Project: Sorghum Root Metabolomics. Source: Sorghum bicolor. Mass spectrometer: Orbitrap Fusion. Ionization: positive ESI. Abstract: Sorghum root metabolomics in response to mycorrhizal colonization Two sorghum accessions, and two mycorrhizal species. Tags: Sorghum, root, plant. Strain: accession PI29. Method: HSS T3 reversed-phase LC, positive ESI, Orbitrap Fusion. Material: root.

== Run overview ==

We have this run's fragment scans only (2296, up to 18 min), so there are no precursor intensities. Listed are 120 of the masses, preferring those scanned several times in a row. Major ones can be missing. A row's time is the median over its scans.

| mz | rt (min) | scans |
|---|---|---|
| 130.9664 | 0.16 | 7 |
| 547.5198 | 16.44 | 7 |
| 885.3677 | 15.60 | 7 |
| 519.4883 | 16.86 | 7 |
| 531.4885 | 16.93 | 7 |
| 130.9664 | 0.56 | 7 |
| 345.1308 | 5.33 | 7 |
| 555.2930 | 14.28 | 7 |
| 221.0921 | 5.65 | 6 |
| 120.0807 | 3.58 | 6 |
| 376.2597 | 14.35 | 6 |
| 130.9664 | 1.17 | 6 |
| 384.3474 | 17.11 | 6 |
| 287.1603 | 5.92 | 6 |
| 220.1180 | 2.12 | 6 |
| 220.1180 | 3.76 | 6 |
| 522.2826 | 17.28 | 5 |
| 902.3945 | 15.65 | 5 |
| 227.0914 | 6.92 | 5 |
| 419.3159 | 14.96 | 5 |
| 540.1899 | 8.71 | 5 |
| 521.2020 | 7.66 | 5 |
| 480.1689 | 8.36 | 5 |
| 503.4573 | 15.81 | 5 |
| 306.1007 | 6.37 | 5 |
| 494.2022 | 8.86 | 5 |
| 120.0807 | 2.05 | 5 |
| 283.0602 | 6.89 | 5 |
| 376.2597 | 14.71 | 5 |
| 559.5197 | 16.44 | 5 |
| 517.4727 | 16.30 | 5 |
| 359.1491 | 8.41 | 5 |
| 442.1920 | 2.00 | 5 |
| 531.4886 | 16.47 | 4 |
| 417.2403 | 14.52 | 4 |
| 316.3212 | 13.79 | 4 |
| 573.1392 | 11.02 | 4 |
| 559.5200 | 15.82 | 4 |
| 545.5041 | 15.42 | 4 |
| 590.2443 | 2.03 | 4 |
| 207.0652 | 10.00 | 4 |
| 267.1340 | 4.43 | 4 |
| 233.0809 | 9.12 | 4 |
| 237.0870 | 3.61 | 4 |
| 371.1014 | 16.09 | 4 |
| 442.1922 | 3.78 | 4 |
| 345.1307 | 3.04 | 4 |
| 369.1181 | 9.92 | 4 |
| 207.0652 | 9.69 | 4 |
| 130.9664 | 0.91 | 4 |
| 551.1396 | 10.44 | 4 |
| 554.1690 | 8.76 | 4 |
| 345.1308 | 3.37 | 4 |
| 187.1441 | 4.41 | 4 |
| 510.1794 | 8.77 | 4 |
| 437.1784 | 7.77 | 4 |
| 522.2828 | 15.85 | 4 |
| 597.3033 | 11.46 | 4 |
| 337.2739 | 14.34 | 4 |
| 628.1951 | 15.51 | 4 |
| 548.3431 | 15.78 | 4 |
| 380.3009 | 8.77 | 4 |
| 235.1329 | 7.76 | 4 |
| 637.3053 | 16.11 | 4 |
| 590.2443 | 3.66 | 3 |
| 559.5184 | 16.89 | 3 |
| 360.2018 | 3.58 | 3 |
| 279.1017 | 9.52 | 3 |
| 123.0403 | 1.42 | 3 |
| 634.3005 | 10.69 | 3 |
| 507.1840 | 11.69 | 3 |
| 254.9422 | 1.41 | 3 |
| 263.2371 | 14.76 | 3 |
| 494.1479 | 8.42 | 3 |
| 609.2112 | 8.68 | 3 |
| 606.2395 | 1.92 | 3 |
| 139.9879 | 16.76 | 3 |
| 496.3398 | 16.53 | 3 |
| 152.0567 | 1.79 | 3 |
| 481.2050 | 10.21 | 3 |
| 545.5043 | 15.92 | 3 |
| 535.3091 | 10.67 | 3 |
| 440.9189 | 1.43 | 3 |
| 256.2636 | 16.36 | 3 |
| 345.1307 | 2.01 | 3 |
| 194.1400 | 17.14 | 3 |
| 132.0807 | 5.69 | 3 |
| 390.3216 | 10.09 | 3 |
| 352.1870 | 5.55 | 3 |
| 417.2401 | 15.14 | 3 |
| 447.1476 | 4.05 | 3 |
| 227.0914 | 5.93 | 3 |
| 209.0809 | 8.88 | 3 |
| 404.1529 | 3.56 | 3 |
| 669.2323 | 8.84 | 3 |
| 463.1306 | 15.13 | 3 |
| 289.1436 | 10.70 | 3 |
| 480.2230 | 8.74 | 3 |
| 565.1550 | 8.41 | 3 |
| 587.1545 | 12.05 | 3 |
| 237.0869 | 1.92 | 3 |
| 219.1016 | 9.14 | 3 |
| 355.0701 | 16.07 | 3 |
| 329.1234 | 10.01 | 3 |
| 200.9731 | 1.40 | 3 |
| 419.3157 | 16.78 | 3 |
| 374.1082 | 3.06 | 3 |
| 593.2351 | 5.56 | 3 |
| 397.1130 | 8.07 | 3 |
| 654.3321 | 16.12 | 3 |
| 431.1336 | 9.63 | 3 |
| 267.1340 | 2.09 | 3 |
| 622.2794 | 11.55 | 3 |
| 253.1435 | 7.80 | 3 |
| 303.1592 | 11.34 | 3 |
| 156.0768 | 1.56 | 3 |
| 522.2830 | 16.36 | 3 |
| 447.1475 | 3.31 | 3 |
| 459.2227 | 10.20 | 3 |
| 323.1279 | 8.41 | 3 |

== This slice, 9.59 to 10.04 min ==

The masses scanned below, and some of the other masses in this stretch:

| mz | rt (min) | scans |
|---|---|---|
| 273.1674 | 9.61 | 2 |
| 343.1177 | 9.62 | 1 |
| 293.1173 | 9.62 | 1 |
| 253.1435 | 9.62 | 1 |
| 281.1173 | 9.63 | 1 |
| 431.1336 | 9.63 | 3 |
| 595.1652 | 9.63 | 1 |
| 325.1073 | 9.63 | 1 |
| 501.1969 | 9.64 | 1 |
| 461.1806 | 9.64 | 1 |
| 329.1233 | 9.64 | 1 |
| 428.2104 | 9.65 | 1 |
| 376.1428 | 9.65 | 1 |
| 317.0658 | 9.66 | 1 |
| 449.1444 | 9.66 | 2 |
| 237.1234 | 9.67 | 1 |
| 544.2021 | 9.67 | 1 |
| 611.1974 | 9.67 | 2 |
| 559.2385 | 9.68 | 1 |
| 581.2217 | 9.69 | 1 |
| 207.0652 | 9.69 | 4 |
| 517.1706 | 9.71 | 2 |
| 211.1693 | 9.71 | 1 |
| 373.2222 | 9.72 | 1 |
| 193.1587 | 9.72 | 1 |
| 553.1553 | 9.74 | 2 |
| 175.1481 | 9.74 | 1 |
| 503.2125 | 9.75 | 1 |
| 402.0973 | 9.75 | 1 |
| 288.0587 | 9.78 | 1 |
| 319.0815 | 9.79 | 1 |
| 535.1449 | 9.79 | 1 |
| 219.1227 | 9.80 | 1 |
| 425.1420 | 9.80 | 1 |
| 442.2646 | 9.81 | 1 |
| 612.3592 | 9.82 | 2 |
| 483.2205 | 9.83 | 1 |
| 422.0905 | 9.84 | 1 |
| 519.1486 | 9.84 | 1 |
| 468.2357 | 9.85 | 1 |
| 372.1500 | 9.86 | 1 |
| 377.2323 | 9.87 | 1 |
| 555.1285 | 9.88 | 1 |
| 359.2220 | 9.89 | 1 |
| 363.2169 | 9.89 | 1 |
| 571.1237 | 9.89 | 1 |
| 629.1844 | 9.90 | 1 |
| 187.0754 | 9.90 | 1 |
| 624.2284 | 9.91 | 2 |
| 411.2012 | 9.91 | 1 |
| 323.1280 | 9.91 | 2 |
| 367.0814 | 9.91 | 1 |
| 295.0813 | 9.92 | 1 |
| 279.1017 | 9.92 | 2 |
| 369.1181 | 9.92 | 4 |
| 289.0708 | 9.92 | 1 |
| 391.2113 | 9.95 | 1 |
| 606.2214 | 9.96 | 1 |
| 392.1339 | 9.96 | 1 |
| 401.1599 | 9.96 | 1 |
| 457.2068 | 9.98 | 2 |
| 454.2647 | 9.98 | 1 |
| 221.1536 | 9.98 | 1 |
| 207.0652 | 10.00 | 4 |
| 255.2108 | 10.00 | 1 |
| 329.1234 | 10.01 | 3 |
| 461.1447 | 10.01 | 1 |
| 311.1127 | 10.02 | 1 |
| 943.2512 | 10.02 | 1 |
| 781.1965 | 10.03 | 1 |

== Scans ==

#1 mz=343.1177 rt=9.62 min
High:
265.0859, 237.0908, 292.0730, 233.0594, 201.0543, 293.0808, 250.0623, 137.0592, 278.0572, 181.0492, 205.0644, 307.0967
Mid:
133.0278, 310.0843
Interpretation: C19H19O6+; most likely C19H18O6 as [M+H]+. No structure assigned.
Structure candidates for C19H18O6 [M+H]+, most likely first:
  Decarboxylated 8,5'-diferulic acid, COc1cc(C=Cc2cc(C=CC(=O)O)cc(OC)c2O)ccc1O, p=0.14
  COc1cc(C=Cc2cc(O)c(OC)cc2C=CC(=O)O)ccc1O, p=0.08
  other, p=0.78
Peak formulas, by exact mass:
  m/z 293.0808 C18H13O4+
  m/z 292.0730 C18H12O4+•
  m/z 278.0572 C17H10O4+•
  m/z 265.0859 C17H13O3+ (C2H6O3 lost)
  m/z 250.0623 C16H10O3+•
  m/z 237.0908 C16H13O2+
  m/z 233.0594 C16H9O2+
  m/z 205.0644 C15H9O+
  m/z 201.0543 C12H9O3+
  m/z 181.0492 C9H9O4+
  m/z 137.0592 C8H9O2+
  m/z 133.0278 C8H5O2+

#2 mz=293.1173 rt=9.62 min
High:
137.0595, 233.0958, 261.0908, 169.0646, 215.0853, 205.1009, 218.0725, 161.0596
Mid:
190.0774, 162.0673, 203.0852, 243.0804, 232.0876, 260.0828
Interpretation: Ion formula C19H17O3+; adduct and structure open.
Peak formulas, by exact mass:
  m/z 261.0908 C18H13O2+ (CH4O lost)
  m/z 243.0804 C18H11O+
  m/z 233.0958 C17H13O+ (C2H4O2 lost)
  m/z 232.0876 C17H12O+•
  m/z 218.0725 C16H10O+•
  m/z 215.0853 C17H11+ (C2H6O3 lost)
  m/z 205.1009 C16H13+ (C3H4O3 lost)
  m/z 203.0852 C16H11+ (C3H6O3 lost)
  m/z 190.0774 C15H10+•
  m/z 169.0646 C12H9O+
  m/z 162.0673 C10H10O2+•
  m/z 161.0596 C10H9O2+
  m/z 137.0595 C8H9O2+

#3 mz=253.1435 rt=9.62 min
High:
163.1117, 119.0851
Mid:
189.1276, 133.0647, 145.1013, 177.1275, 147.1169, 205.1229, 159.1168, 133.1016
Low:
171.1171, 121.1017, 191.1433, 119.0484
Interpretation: C14H21O4+; most likely C14H20O4 as [M+H]+. No structure assigned.
Peak formulas, by exact mass:
  m/z 189.1276 C13H17O+ (CH2O2 + H2O lost)
  m/z 177.1275 C12H17O+ (C2H4O3 lost)
  m/z 171.1171 C13H15+
  m/z 163.1117 C11H15O+ (C3H6O3 lost)
  m/z 159.1168 C12H15+ (C2H6O4 lost)
  m/z 147.1169 C11H15+
  m/z 145.1013 C11H13+
  m/z 133.1016 C10H13+
  m/z 133.0647 C9H9O+
  m/z 121.1017 C9H13+
  m/z 119.0851 C9H11+

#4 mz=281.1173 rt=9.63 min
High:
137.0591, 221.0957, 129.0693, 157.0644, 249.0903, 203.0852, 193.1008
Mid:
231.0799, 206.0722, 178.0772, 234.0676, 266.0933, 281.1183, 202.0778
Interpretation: Ion formula C18H17O3+; adduct and structure open.
Peak formulas, by exact mass:
  m/z 281.1183 precursor
  m/z 266.0933 C17H14O3+•
  m/z 249.0903 C17H13O2+ (CH4O lost)
  m/z 234.0676 C16H10O2+•
  m/z 231.0799 C17H11O+
  m/z 221.0957 C16H13O+ (C2H4O2 lost)
  m/z 206.0722 C15H10O+•
  m/z 203.0852 C16H11+ (C2H6O3 lost)
  m/z 202.0778 C16H10+•
  m/z 193.1008 C15H13+ (C3H4O3 lost)
  m/z 178.0772 C14H10+•
  m/z 157.0644 C11H9O+
  m/z 137.0591 C8H9O2+
  m/z 129.0693 C10H9+

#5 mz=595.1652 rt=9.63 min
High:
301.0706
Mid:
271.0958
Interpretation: Ion formula C27H31O15+; adduct and structure open. Class: Flavonoids.
Structure candidates, most likely first:
  Peonidin 3-O-sambubioside, COc1cc(-c2[o+]c3cc(O)cc(O)c3cc2OC2OC(CO)C(O)C(O)C2OC2OCC(O)C(O)C2O)ccc1O as [M]+, p=0.12
  3'-Methoxyapiin, COc1cc(-c2cc(=O)c3c(O)cc(OC4OC(CO)C(O)C(O)C4OC4OCC(O)(CO)C4O)cc3o2)ccc1O as [M+H]+, p=0.04
  other, p=0.84
Peak formulas, by exact mass:
  m/z 301.0706 C16H13O6+
  m/z 271.0958 C16H15O4+

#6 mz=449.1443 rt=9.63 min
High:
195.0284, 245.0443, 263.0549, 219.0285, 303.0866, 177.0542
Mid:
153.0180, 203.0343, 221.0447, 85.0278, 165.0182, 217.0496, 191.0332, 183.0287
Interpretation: C22H25O10+; most likely C22H24O10 as [M+H]+. No structure assigned. Class: Flavonoids.
Peak formulas, by exact mass:
  m/z 263.0549 C13H11O6+
  m/z 245.0443 C13H9O5+
  m/z 221.0447 C11H9O5+
  m/z 219.0285 C11H7O5+
  m/z 217.0496 C12H9O4+
  m/z 195.0284 C9H7O5+
  m/z 191.0332 C10H7O4+
  m/z 183.0287 C8H7O5+
  m/z 177.0542 C10H9O3+
  m/z 165.0182 C8H5O4+
  m/z 153.0180 C7H5O4+
  m/z 85.0278 C4H5O2+

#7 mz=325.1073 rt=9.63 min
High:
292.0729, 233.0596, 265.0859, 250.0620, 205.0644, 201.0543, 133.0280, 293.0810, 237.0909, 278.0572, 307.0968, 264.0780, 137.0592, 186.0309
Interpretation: Appears at about the same time as scan 1, and together they fit one molecule, C19H18O6, as [M+H]+ there and [M+H-H2O]+ here. That would make the ion C19H17O5+.
Structure candidates, most likely first:
  COc1cc(-c2cc3cc(C=CC=O)cc(OC)c3o2)ccc1O as [M+H]+, p=0.10
  Decarboxylated 8,5'-diferulic acid, COc1cc(C=Cc2cc(C=CC(=O)O)cc(OC)c2O)ccc1O as [M+H-H2O]+, p=0.05
  other, p=0.85
Peak formulas, by exact mass:
  m/z 292.0729 C18H12O4+•
  m/z 278.0572 C17H10O4+•
  m/z 265.0859 C17H13O3+ (C2H4O2 lost)
  m/z 264.0780 C17H12O3+•
  m/z 250.0620 C16H10O3+•
  m/z 237.0909 C16H13O2+ (C3H4O3 lost)
  m/z 233.0596 C16H9O2+ (C3H8O3 lost)
  m/z 205.0644 C15H9O+
  m/z 201.0543 C12H9O3+
  m/z 186.0309 C11H6O3+•
  m/z 137.0592 C8H9O2+
  m/z 133.0280 C8H5O2+

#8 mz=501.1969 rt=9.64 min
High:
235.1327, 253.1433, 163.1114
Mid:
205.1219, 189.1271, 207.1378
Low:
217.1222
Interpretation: Ion formula C23H33O12+; adduct and structure open.
Peak formulas, by exact mass:
  m/z 253.1433 C14H21O4+
  m/z 235.1327 C14H19O3+
  m/z 217.1222 C14H17O2+
  m/z 207.1378 C13H19O2+
  m/z 205.1219 C13H17O2+
  m/z 189.1271 C13H17O+
  m/z 163.1114 C11H15O+

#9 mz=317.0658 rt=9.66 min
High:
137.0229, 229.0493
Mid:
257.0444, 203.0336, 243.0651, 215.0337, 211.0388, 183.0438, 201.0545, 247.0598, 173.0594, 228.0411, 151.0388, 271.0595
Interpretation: Ion formula C16H13O7+; adduct and structure open.
Peak formulas, by exact mass:
  m/z 271.0595 C15H11O5+ (CH2O2 lost)
  m/z 257.0444 C14H9O5+ (C2H4O2 lost)
  m/z 247.0598 C13H11O5+ (C3H2O2 lost)
  m/z 243.0651 C14H11O4+ (C2H2O3 lost)
  m/z 229.0493 C13H9O4+ (C3H4O3 lost)
  m/z 215.0337 C12H7O4+
  m/z 211.0388 C13H7O3+
  m/z 203.0336 C11H7O4+
  m/z 201.0545 C12H9O3+
  m/z 183.0438 C12H7O2+
  m/z 173.0594 C11H9O2+
  m/z 151.0388 C8H7O3+
  m/z 137.0229 C7H5O3+

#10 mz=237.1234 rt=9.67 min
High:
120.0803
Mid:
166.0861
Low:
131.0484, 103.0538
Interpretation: C12H17N2O3+; most likely C12H16N2O3 as [M+H]+. No structure assigned. Class: Carboxylic acids and derivatives.
Structure candidates for C12H16N2O3 [M+H]+, most likely first:
  2-(ethylcarbamoylamino)-3-phenylpropanoic acid, CCNC(=O)NC(Cc1ccccc1)C(=O)O, p=0.14
  Ala-phe, CC(N)C(=O)NC(Cc1ccccc1)C(=O)O, p=0.11
  beta-Ala-Phe, NCCC(=O)NC(Cc1ccccc1)C(=O)O, p=0.05
  other, p=0.70
Peak formulas, by exact mass:
  m/z 166.0861 C9H12NO2+ (C3H5NO lost)
  m/z 131.0484 C9H7O+
  m/z 120.0803 C8H10N+
  m/z 103.0538 C8H7+

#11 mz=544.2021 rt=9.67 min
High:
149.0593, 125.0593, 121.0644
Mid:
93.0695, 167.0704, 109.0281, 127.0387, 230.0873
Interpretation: C24H34NO13+; most likely C24H30O13 as [M+NH4]+. No structure assigned.
Peak formulas, by exact mass:
  m/z 167.0704 C9H11O3+
  m/z 149.0593 C9H9O2+
  m/z 127.0387 C6H7O3+
  m/z 125.0593 C7H9O2+
  m/z 121.0644 C8H9O+
  m/z 109.0281 C6H5O2+
  m/z 93.0695 C7H9+

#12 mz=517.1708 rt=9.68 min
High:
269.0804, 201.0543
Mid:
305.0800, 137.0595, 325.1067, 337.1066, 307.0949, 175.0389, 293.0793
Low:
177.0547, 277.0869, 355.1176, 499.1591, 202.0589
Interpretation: Ion formula C26H29O11+; adduct and structure open.
Peak formulas, by exact mass:
  m/z 499.1591 C26H27O10+ (H2O lost)
  m/z 337.1066 C20H17O5+
  m/z 325.1067 C19H17O5+
  m/z 307.0949 C19H15O4+
  m/z 305.0800 C19H13O4+
  m/z 293.0793 C18H13O4+
  m/z 269.0804 C16H13O4+
  m/z 201.0543 C12H9O3+
  m/z 177.0547 C10H9O3+
  m/z 175.0389 C10H7O3+
  m/z 137.0595 C8H9O2+

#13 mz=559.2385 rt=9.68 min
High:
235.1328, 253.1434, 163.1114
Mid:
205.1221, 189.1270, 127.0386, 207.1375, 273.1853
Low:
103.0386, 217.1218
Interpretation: Ion formula C26H39O13+; adduct and structure open.
Peak formulas, by exact mass:
  m/z 253.1434 C14H21O4+
  m/z 235.1328 C14H19O3+
  m/z 207.1375 C13H19O2+
  m/z 205.1221 C13H17O2+
  m/z 189.1270 C13H17O+
  m/z 163.1114 C11H15O+
  m/z 127.0386 C6H7O3+

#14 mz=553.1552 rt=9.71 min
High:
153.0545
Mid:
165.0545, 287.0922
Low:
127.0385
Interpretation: Ion formula C25H29O14+; adduct and structure open. Class: Flavonoids.
Peak formulas, by exact mass:
  m/z 165.0545 C9H9O3+
  m/z 153.0545 C8H9O3+

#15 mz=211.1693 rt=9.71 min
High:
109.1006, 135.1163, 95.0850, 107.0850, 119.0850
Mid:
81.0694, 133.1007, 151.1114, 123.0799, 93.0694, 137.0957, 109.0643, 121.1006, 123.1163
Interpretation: Ion formula C13H23O2+; adduct and structure open.
Peak formulas, by exact mass:
  m/z 151.1114 C10H15O+ (C3H8O lost)
  m/z 137.0957 C9H13O+ (C4H10O lost)
  m/z 135.1163 C10H15+ (C3H8O2 lost)
  m/z 133.1007 C10H13+
  m/z 123.1163 C9H15+ (C4H8O2 lost)
  m/z 123.0799 C8H11O+ (C5H12O lost)
  m/z 121.1006 C9H13+ (C4H10O2 lost)
  m/z 109.1006 C8H13+
  m/z 109.0643 C7H9O+
  m/z 107.0850 C8H11+
  m/z 95.0850 C7H11+
  m/z 93.0694 C7H9+
  m/z 81.0694 C6H9+

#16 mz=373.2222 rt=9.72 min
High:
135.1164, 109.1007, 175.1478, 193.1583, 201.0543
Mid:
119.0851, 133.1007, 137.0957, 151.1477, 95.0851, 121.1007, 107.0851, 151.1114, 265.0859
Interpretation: C19H33O7+; most likely C19H32O7 as [M+H]+. No structure assigned.
Peak formulas, by exact mass:
  m/z 201.0543 C12H9O3+
  m/z 193.1583 C13H21O+
  m/z 175.1478 C13H19+
  m/z 151.1477 C11H19+
  m/z 151.1114 C10H15O+
  m/z 137.0957 C9H13O+
  m/z 135.1164 C10H15+
  m/z 133.1007 C10H13+
  m/z 121.1007 C9H13+
  m/z 119.0851 C9H11+
  m/z 109.1007 C8H13+
  m/z 107.0851 C8H11+
  m/z 95.0851 C7H11+

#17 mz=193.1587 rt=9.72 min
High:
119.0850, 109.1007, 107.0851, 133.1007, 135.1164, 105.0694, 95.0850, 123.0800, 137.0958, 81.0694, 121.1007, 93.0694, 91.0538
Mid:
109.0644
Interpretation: Ion formula C13H21O+; adduct and structure open.
Peak formulas, by exact mass:
  m/z 137.0958 C9H13O+ (C4H8 lost)
  m/z 135.1164 C10H15+ (C3H6O lost)
  m/z 133.1007 C10H13+ (C3H8O lost)
  m/z 123.0800 C8H11O+ (C5H10 lost)
  m/z 121.1007 C9H13+ (C4H8O lost)
  m/z 119.0850 C9H11+ (C4H10O lost)
  m/z 109.1007 C8H13+ (C5H8O lost)
  m/z 109.0644 C7H9O+ (C6H12 lost)
  m/z 107.0851 C8H11+ (C5H10O lost)
  m/z 105.0694 C8H9+ (C5H12O lost)
  m/z 95.0850 C7H11+ (C6H10O lost)
  m/z 93.0694 C7H9+
  m/z 91.0538 C7H7+
  m/z 81.0694 C6H9+

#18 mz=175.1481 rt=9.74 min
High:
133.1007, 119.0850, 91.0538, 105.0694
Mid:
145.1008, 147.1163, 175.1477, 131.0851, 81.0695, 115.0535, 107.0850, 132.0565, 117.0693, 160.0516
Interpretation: Ion formula C13H19+; adduct and structure open.
Structure candidates for C13H20O [M+H-H2O]+, most likely first:
  2,5,5-trimethyl-1,3,6,7-tetrahydronaphthalen-2-ol, CC1(O)CC=C2C(=CCCC2(C)C)C1, p=0.12
  CC1=CC2=CC(O)CC(C)(C)C2CC1 (in silico), p=0.03
  other, p=0.85
Peak formulas, by exact mass:
  m/z 175.1477 precursor
  m/z 147.1163 C11H15+ (C2H4 lost)
  m/z 145.1008 C11H13+ (C2H6 lost)
  m/z 133.1007 C10H13+ (C3H6 lost)
  m/z 131.0851 C10H11+ (C3H8 lost)
  m/z 119.0850 C9H11+ (C4H8 lost)
  m/z 117.0693 C9H9+ (C4H10 lost)
  m/z 107.0850 C8H11+ (C5H8 lost)
  m/z 105.0694 C8H9+ (C5H10 lost)
  m/z 91.0538 C7H7+ (C6H12 lost)
  m/z 81.0695 C6H9+ (C7H10 lost)

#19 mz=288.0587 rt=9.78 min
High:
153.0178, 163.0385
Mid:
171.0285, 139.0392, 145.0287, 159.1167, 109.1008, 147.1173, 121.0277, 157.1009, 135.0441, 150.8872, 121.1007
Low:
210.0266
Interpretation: Ion formula probably C15H11O6+. What was isolated is the M+1 isotope of that ion.

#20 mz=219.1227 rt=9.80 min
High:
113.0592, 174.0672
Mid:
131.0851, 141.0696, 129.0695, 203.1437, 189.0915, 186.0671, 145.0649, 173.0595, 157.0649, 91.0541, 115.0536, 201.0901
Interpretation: C10H19O5+; most likely C10H18O5 as [M+H]+. No structure assigned.
Structure candidates for C10H18O5 [M+H]+, most likely first:
  2-[2-(2-hydroxyethoxy)ethoxy]ethyl 2-methylprop-2-enoate, C=C(C)C(=O)OCCOCCOCCO, p=0.09
  O=C(OCCOCCOCCO)C1CC1 (in silico), p=0.05
  other, p=0.86
Peak formulas, by exact mass:
  m/z 129.0695 C10H9+
  m/z 115.0536 C9H7+
  m/z 113.0592 C6H9O2+
  m/z 91.0541 C7H7+

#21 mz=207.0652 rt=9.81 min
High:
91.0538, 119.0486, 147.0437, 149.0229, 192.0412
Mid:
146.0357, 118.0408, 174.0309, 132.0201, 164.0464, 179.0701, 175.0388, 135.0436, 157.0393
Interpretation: Ion formula C11H11O4+; adduct and structure open. Class: Cinnamic acids and derivatives.
Peak formulas, by exact mass:
  m/z 192.0412 C10H8O4+•
  m/z 179.0701 C10H11O3+ (CO lost)
  m/z 175.0388 C10H7O3+ (CH4O lost)
  m/z 174.0309 C10H6O3+•
  m/z 164.0464 C9H8O3+•
  m/z 149.0229 C8H5O3+ (C3H6O lost)
  m/z 147.0437 C9H7O2+ (C2H4O2 lost)
  m/z 146.0357 C9H6O2+•
  m/z 135.0436 C8H7O2+ (C3H4O2 lost)
  m/z 119.0486 C8H7O+ (C3H4O3 lost)
  m/z 118.0408 C8H6O+•
  m/z 91.0538 C7H7+

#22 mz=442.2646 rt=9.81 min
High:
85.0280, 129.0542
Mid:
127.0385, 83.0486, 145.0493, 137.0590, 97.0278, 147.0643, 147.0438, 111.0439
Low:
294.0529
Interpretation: C19H40NO10+; most likely C19H36O10 as [M+NH4]+. No structure assigned. Class: Fatty Acyls.
Peak formulas, by exact mass:
  m/z 147.0643 C6H11O4+
  m/z 147.0438 C9H7O2+
  m/z 145.0493 C6H9O4+
  m/z 137.0590 C8H9O2+
  m/z 129.0542 C6H9O3+
  m/z 127.0385 C6H7O3+
  m/z 111.0439 C6H7O2+
  m/z 97.0278 C5H5O2+
  m/z 85.0280 C4H5O2+
  m/z 83.0486 C5H7O+

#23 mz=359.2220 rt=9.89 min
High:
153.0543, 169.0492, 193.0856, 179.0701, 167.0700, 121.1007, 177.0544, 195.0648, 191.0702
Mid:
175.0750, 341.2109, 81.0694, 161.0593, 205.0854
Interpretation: Ion formula C22H31O4+; adduct and structure open.
Peak formulas, by exact mass:
  m/z 341.2109 C22H29O3+ (H2O lost)
  m/z 205.0854 C12H13O3+
  m/z 195.0648 C10H11O4+
  m/z 193.0856 C11H13O3+
  m/z 191.0702 C11H11O3+
  m/z 179.0701 C10H11O3+
  m/z 177.0544 C10H9O3+
  m/z 175.0750 C11H11O2+
  m/z 169.0492 C8H9O4+
  m/z 167.0700 C9H11O3+
  m/z 161.0593 C10H9O2+
  m/z 153.0543 C8H9O3+
  m/z 121.1007 C9H13+
  m/z 81.0694 C6H9+

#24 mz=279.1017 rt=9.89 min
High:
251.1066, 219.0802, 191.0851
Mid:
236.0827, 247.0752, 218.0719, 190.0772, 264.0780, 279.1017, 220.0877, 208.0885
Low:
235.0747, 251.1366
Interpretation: Ion formula C18H15O3+; adduct and structure open.
Peak formulas, by exact mass:
  m/z 279.1017 precursor
  m/z 251.1066 C17H15O2+ (CO lost)
  m/z 247.0752 C17H11O2+ (CH4O lost)
  m/z 236.0827 C16H12O2+•
  m/z 219.0802 C16H11O+ (C2H4O2 lost)
  m/z 191.0851 C15H11+ (C3H4O3 lost)

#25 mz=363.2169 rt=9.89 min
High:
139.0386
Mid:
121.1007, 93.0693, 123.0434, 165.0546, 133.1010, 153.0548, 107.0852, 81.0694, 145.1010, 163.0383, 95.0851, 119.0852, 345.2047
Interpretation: Ion formula C21H31O5+; adduct and structure open.
Peak formulas, by exact mass:
  m/z 345.2047 C21H29O4+ (H2O lost)
  m/z 165.0546 C9H9O3+
  m/z 163.0383 C9H7O3+
  m/z 153.0548 C8H9O3+
  m/z 145.1010 C11H13+
  m/z 139.0386 C7H7O3+
  m/z 133.1010 C10H13+
  m/z 123.0434 C7H7O2+
  m/z 121.1007 C9H13+
  m/z 119.0852 C9H11+
  m/z 107.0852 C8H11+
  m/z 95.0851 C7H11+
  m/z 93.0693 C7H9+
  m/z 81.0694 C6H9+

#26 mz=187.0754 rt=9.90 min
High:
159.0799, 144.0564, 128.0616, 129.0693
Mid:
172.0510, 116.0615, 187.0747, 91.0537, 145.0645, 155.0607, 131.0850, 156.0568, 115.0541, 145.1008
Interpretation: Ion formula C12H11O2+; adduct and structure open.
Peak formulas, by exact mass:
  m/z 187.0747 precursor
  m/z 172.0510 C11H8O2+•
  m/z 159.0799 C11H11O+ (CO lost)
  m/z 156.0568 C11H8O+•
  m/z 145.0645 C10H9O+ (C2H2O lost)
  m/z 144.0564 C10H8O+•
  m/z 131.0850 C10H11+ (C2O2 lost)
  m/z 129.0693 C10H9+ (C2H2O2 lost)
  m/z 128.0616 C10H8+•
  m/z 116.0615 C9H8+•
  m/z 115.0541 C9H7+ (C3H4O2 lost)
  m/z 91.0537 C7H7+ (C5H4O2 lost)

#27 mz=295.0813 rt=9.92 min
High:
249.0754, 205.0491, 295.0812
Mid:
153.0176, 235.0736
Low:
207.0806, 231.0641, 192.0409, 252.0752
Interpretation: C14H15O7+; most likely C14H14O7 as [M+H]+. No structure assigned. Class: Benzopyrans.
Structure candidates for C14H14O7 [M+H]+, most likely first:
  O=C(O)C(O)CCCc1cc(=O)c2c(O)cc(O)cc2o1 (in silico), p=0.15
  other, p=0.85
Peak formulas, by exact mass:
  m/z 295.0812 precursor
  m/z 249.0754 C13H13O5+ (CH2O2 lost)
  m/z 231.0641 C13H11O4+ (CH2O2 + H2O lost)
  m/z 205.0491 C11H9O4+ (C3H6O3 lost)
  m/z 153.0176 C7H5O4+

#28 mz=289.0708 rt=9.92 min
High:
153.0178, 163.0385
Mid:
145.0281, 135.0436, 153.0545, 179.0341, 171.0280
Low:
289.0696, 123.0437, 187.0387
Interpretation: [M+H]+, C15H12O6, O=C1CC(c2ccc(O)c(O)c2)Oc2cc(O)cc(O)c21, Eriodictyol [level 2] Ambiguous: O=C1c2cc(O)cc(O)c2OCC1c1ccc(O)c(O)c1 fits too.
Peak formulas, by exact mass:
  m/z 289.0696 precursor
  m/z 187.0387 C11H7O3+
  m/z 179.0341 C9H7O4+
  m/z 171.0280 C7H7O5+
  m/z 163.0385 C9H7O3+
  m/z 153.0178 C7H5O4+
  m/z 145.0281 C9H5O2+
  m/z 135.0436 C8H7O2+
  m/z 123.0437 C7H7O2+

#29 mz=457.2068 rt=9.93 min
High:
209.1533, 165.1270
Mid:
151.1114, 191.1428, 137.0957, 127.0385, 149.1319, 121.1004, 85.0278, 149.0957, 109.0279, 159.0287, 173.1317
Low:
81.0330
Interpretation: Ion formula C22H33O10+; adduct and structure open. Class: Fatty Acyls.
Peak formulas, by exact mass:
  m/z 209.1533 C13H21O2+
  m/z 191.1428 C13H19O+
  m/z 173.1317 C13H17+
  m/z 165.1270 C11H17O+
  m/z 159.0287 C6H7O5+
  m/z 151.1114 C10H15O+
  m/z 149.1319 C11H17+
  m/z 149.0957 C10H13O+
  m/z 137.0957 C9H13O+
  m/z 127.0385 C6H7O3+
  m/z 121.1004 C9H13+
  m/z 109.0279 C6H5O2+
  m/z 85.0278 C4H5O2+
  m/z 81.0330 C5H5O+

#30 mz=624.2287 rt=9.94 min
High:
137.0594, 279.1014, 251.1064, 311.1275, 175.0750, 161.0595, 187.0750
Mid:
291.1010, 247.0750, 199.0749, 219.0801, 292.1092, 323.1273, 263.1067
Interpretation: C29H38NO14+; most likely C29H34O14 as [M+NH4]+. No structure assigned. Class: 2-arylbenzofuran flavonoids.
Structure candidates for C29H34O14 [M+NH4]+, most likely first:
  COc1cc(C2Oc3c(OC)cc(C=CCOC4OC(COC(=O)CC(=O)O)C(O)C(O)C4O)cc3C2CO)ccc1O (in silico), p=0.10
  other, p=0.90
Peak formulas, by exact mass:
  m/z 323.1273 C20H19O4+
  m/z 311.1275 C19H19O4+
  m/z 292.1092 C19H16O3+•
  m/z 291.1010 C19H15O3+
  m/z 279.1014 C18H15O3+
  m/z 263.1067 C18H15O2+
  m/z 251.1064 C17H15O2+
  m/z 247.0750 C17H11O2+
  m/z 219.0801 C16H11O+
  m/z 199.0749 C13H11O2+
  m/z 187.0750 C12H11O2+
  m/z 175.0750 C11H11O2+
  m/z 161.0595 C10H9O2+
  m/z 137.0594 C8H9O2+

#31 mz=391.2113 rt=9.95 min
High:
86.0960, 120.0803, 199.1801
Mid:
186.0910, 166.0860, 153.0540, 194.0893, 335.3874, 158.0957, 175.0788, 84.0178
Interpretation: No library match. No formula scored well. Small ions: 166.0860 C9H12NO2+, 158.0957 C11H12N+, 153.0540 C8H9O3+, 120.0803 C8H10N+, 86.0960 C5H12N+. Commonly read as 120.0803 (phenylalanine immonium), 86.0960 (leucine or isoleucine immonium), though other structures fit.

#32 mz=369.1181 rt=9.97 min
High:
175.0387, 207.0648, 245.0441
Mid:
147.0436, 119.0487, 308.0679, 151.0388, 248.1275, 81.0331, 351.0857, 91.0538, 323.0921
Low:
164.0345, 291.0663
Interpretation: Ion formula C17H21O9+; adduct and structure open.
Peak formulas, by exact mass:
  m/z 207.0648 C11H11O4+
  m/z 175.0387 C10H7O3+
  m/z 151.0388 C8H7O3+
  m/z 147.0436 C9H7O2+
  m/z 119.0487 C8H7O+
  m/z 91.0538 C7H7+
  m/z 81.0331 C5H5O+

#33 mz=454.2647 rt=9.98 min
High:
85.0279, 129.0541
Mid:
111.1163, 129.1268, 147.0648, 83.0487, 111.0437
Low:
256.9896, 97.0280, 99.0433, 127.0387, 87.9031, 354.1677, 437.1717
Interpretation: C20H40NO10+; most likely C20H36O10 as [M+NH4]+. No structure assigned. Class: Fatty Acyls.
Structure candidates for C20H36O10 [M+NH4]+, most likely first:
  C=CC(CCCCC)OC1OC(COC2OC(C)C(O)C(O)C2O)C(O)C(O)C1O, p=0.19
  other, p=0.81
Peak formulas, by exact mass:
  m/z 147.0648 C6H11O4+
  m/z 129.1268 C8H17O+
  m/z 129.0541 C6H9O3+
  m/z 111.1163 C8H15+
  m/z 111.0437 C6H7O2+
  m/z 85.0279 C4H5O2+
  m/z 83.0487 C5H7O+

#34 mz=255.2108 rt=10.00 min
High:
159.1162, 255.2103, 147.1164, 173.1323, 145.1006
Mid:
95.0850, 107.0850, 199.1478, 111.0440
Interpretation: Ion formula C19H27+; adduct and structure open. Class: Steroids and steroid derivatives.
Peak formulas, by exact mass:
  m/z 255.2103 precursor
  m/z 199.1478 C15H19+ (C4H8 lost)
  m/z 173.1323 C13H17+ (C6H10 lost)
  m/z 159.1162 C12H15+ (C7H12 lost)
  m/z 147.1164 C11H15+
  m/z 145.1006 C11H13+
  m/z 107.0850 C8H11+
  m/z 95.0850 C7H11+

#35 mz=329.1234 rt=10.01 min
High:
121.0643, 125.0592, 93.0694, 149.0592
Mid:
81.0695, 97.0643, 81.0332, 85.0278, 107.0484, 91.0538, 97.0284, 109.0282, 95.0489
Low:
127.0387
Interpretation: Ion formula C15H21O8+; adduct and structure open. Class: Prenol lipids.
Structure candidates for C15H22O9 [M+H-H2O]+, most likely first:
  aucubin, OCC1=CC(O)C2C=COC(OC3OC(CO)C(O)C(O)C3O)C12, p=0.49
  other, p=0.51
Peak formulas, by exact mass:
  m/z 149.0592 C9H9O2+
  m/z 127.0387 C6H7O3+
  m/z 125.0592 C7H9O2+
  m/z 121.0643 C8H9O+
  m/z 109.0282 C6H5O2+
  m/z 107.0484 C7H7O+
  m/z 97.0643 C6H9O+
  m/z 97.0284 C5H5O2+
  m/z 95.0489 C6H7O+
  m/z 93.0694 C7H9+
  m/z 91.0538 C7H7+
  m/z 85.0278 C4H5O2+
  m/z 81.0695 C6H9+
  m/z 81.0332 C5H5O+

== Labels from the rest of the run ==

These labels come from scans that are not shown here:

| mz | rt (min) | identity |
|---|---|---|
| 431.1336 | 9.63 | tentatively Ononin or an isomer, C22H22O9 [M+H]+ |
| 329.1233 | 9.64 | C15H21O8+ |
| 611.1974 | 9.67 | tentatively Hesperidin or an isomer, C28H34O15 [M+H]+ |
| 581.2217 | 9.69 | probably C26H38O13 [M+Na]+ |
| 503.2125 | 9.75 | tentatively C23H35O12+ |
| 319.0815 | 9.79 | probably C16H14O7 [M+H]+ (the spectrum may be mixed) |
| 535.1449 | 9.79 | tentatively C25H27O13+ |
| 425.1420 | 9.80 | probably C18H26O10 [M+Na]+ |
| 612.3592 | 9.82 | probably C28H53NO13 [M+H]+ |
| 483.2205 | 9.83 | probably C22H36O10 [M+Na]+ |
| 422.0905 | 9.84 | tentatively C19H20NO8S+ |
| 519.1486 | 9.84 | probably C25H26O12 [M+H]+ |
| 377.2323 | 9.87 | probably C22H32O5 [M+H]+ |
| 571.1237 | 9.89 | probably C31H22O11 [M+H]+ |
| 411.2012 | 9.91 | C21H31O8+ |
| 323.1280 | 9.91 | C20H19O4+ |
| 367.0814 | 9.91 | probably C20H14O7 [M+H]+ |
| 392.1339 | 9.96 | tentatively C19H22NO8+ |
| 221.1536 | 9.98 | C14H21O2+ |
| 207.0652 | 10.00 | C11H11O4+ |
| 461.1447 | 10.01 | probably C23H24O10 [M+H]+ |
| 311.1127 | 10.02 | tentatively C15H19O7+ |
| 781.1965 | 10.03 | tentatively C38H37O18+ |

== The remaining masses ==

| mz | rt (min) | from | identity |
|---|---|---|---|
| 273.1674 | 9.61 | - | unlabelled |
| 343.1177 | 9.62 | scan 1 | probably C19H18O6 [M+H]+ |
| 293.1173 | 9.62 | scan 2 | C19H17O3+ |
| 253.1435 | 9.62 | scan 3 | probably C14H20O4 [M+H]+ |
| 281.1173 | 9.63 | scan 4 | C18H17O3+ |
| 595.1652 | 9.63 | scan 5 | C27H31O15+ |
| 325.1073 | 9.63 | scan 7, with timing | probably [M+H-H2O]+ of the molecule that gives 343.1177 (C19H18O6) |
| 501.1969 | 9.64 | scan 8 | C23H33O12+ |
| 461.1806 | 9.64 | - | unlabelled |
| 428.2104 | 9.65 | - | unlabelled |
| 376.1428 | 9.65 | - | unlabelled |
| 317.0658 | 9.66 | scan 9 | C16H13O7+ |
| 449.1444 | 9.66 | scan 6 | probably C22H24O10 [M+H]+ |
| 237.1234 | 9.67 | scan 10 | probably C12H16N2O3 [M+H]+ |
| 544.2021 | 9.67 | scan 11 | probably C24H30O13 [M+NH4]+ |
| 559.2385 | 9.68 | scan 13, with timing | probably [M+H]+ of the molecule that gives 581.2217 (C26H38O13) |
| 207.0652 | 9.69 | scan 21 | C11H11O4+ |
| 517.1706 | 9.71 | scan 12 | C26H29O11+ |
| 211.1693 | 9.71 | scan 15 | C13H23O2+ |
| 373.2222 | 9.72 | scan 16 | probably C19H32O7 [M+H]+ |
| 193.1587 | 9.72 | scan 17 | C13H21O+ |
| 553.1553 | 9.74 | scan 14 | C25H29O14+ |
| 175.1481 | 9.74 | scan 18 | C13H19+ |
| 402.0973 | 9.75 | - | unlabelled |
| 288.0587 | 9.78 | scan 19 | perhaps an isotope peak of C15H11O6+ |
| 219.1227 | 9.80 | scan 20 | probably C10H18O5 [M+H]+ |
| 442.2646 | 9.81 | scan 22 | probably C19H36O10 [M+NH4]+ |
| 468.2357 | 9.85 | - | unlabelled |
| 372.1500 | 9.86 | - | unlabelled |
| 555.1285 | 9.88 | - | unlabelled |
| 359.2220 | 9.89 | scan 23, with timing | probably [M+H-H2O]+ of the molecule that gives 377.2323 (C22H32O5) |
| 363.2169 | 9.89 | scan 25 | C21H31O5+ |
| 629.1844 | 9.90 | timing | probably [M+Na]+ of the molecule that gives 624.2284 (C29H34O14) |
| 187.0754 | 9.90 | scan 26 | C12H11O2+ |
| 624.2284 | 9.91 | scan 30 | probably C29H34O14 [M+NH4]+ |
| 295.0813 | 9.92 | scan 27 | probably C14H14O7 [M+H]+ |
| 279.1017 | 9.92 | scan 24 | C18H15O3+ |
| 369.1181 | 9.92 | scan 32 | C17H21O9+ |
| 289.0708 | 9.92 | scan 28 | putatively Eriodictyol or an isomer, C15H12O6 [M+H]+ |
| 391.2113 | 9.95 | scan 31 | unlabelled |
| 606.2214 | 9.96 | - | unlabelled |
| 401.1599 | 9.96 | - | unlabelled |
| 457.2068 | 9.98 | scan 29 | C22H33O10+ |
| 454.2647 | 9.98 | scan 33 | probably C20H36O10 [M+NH4]+ |
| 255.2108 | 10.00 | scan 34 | C19H27+ |
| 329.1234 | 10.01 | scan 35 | C15H21O8+ |
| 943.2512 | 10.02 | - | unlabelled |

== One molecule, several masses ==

- At 9.62 min, 2 masses probably come from one molecule, C19H18O6: 343.1177 [M+H]+ and 325.1073 [M+H-H2O]+.
- At 9.69 min, 2 masses probably come from one molecule, C26H38O13: 581.2217 [M+Na]+ and 559.2385 [M+H]+.
- At 9.87 min, 2 masses probably come from one molecule, C22H32O5: 377.2323 [M+H]+ and 359.2220 [M+H-H2O]+.
- At 9.91 min, 2 masses probably come from one molecule, C29H34O14: 624.2284 [M+NH4]+ and 629.1844 [M+Na]+.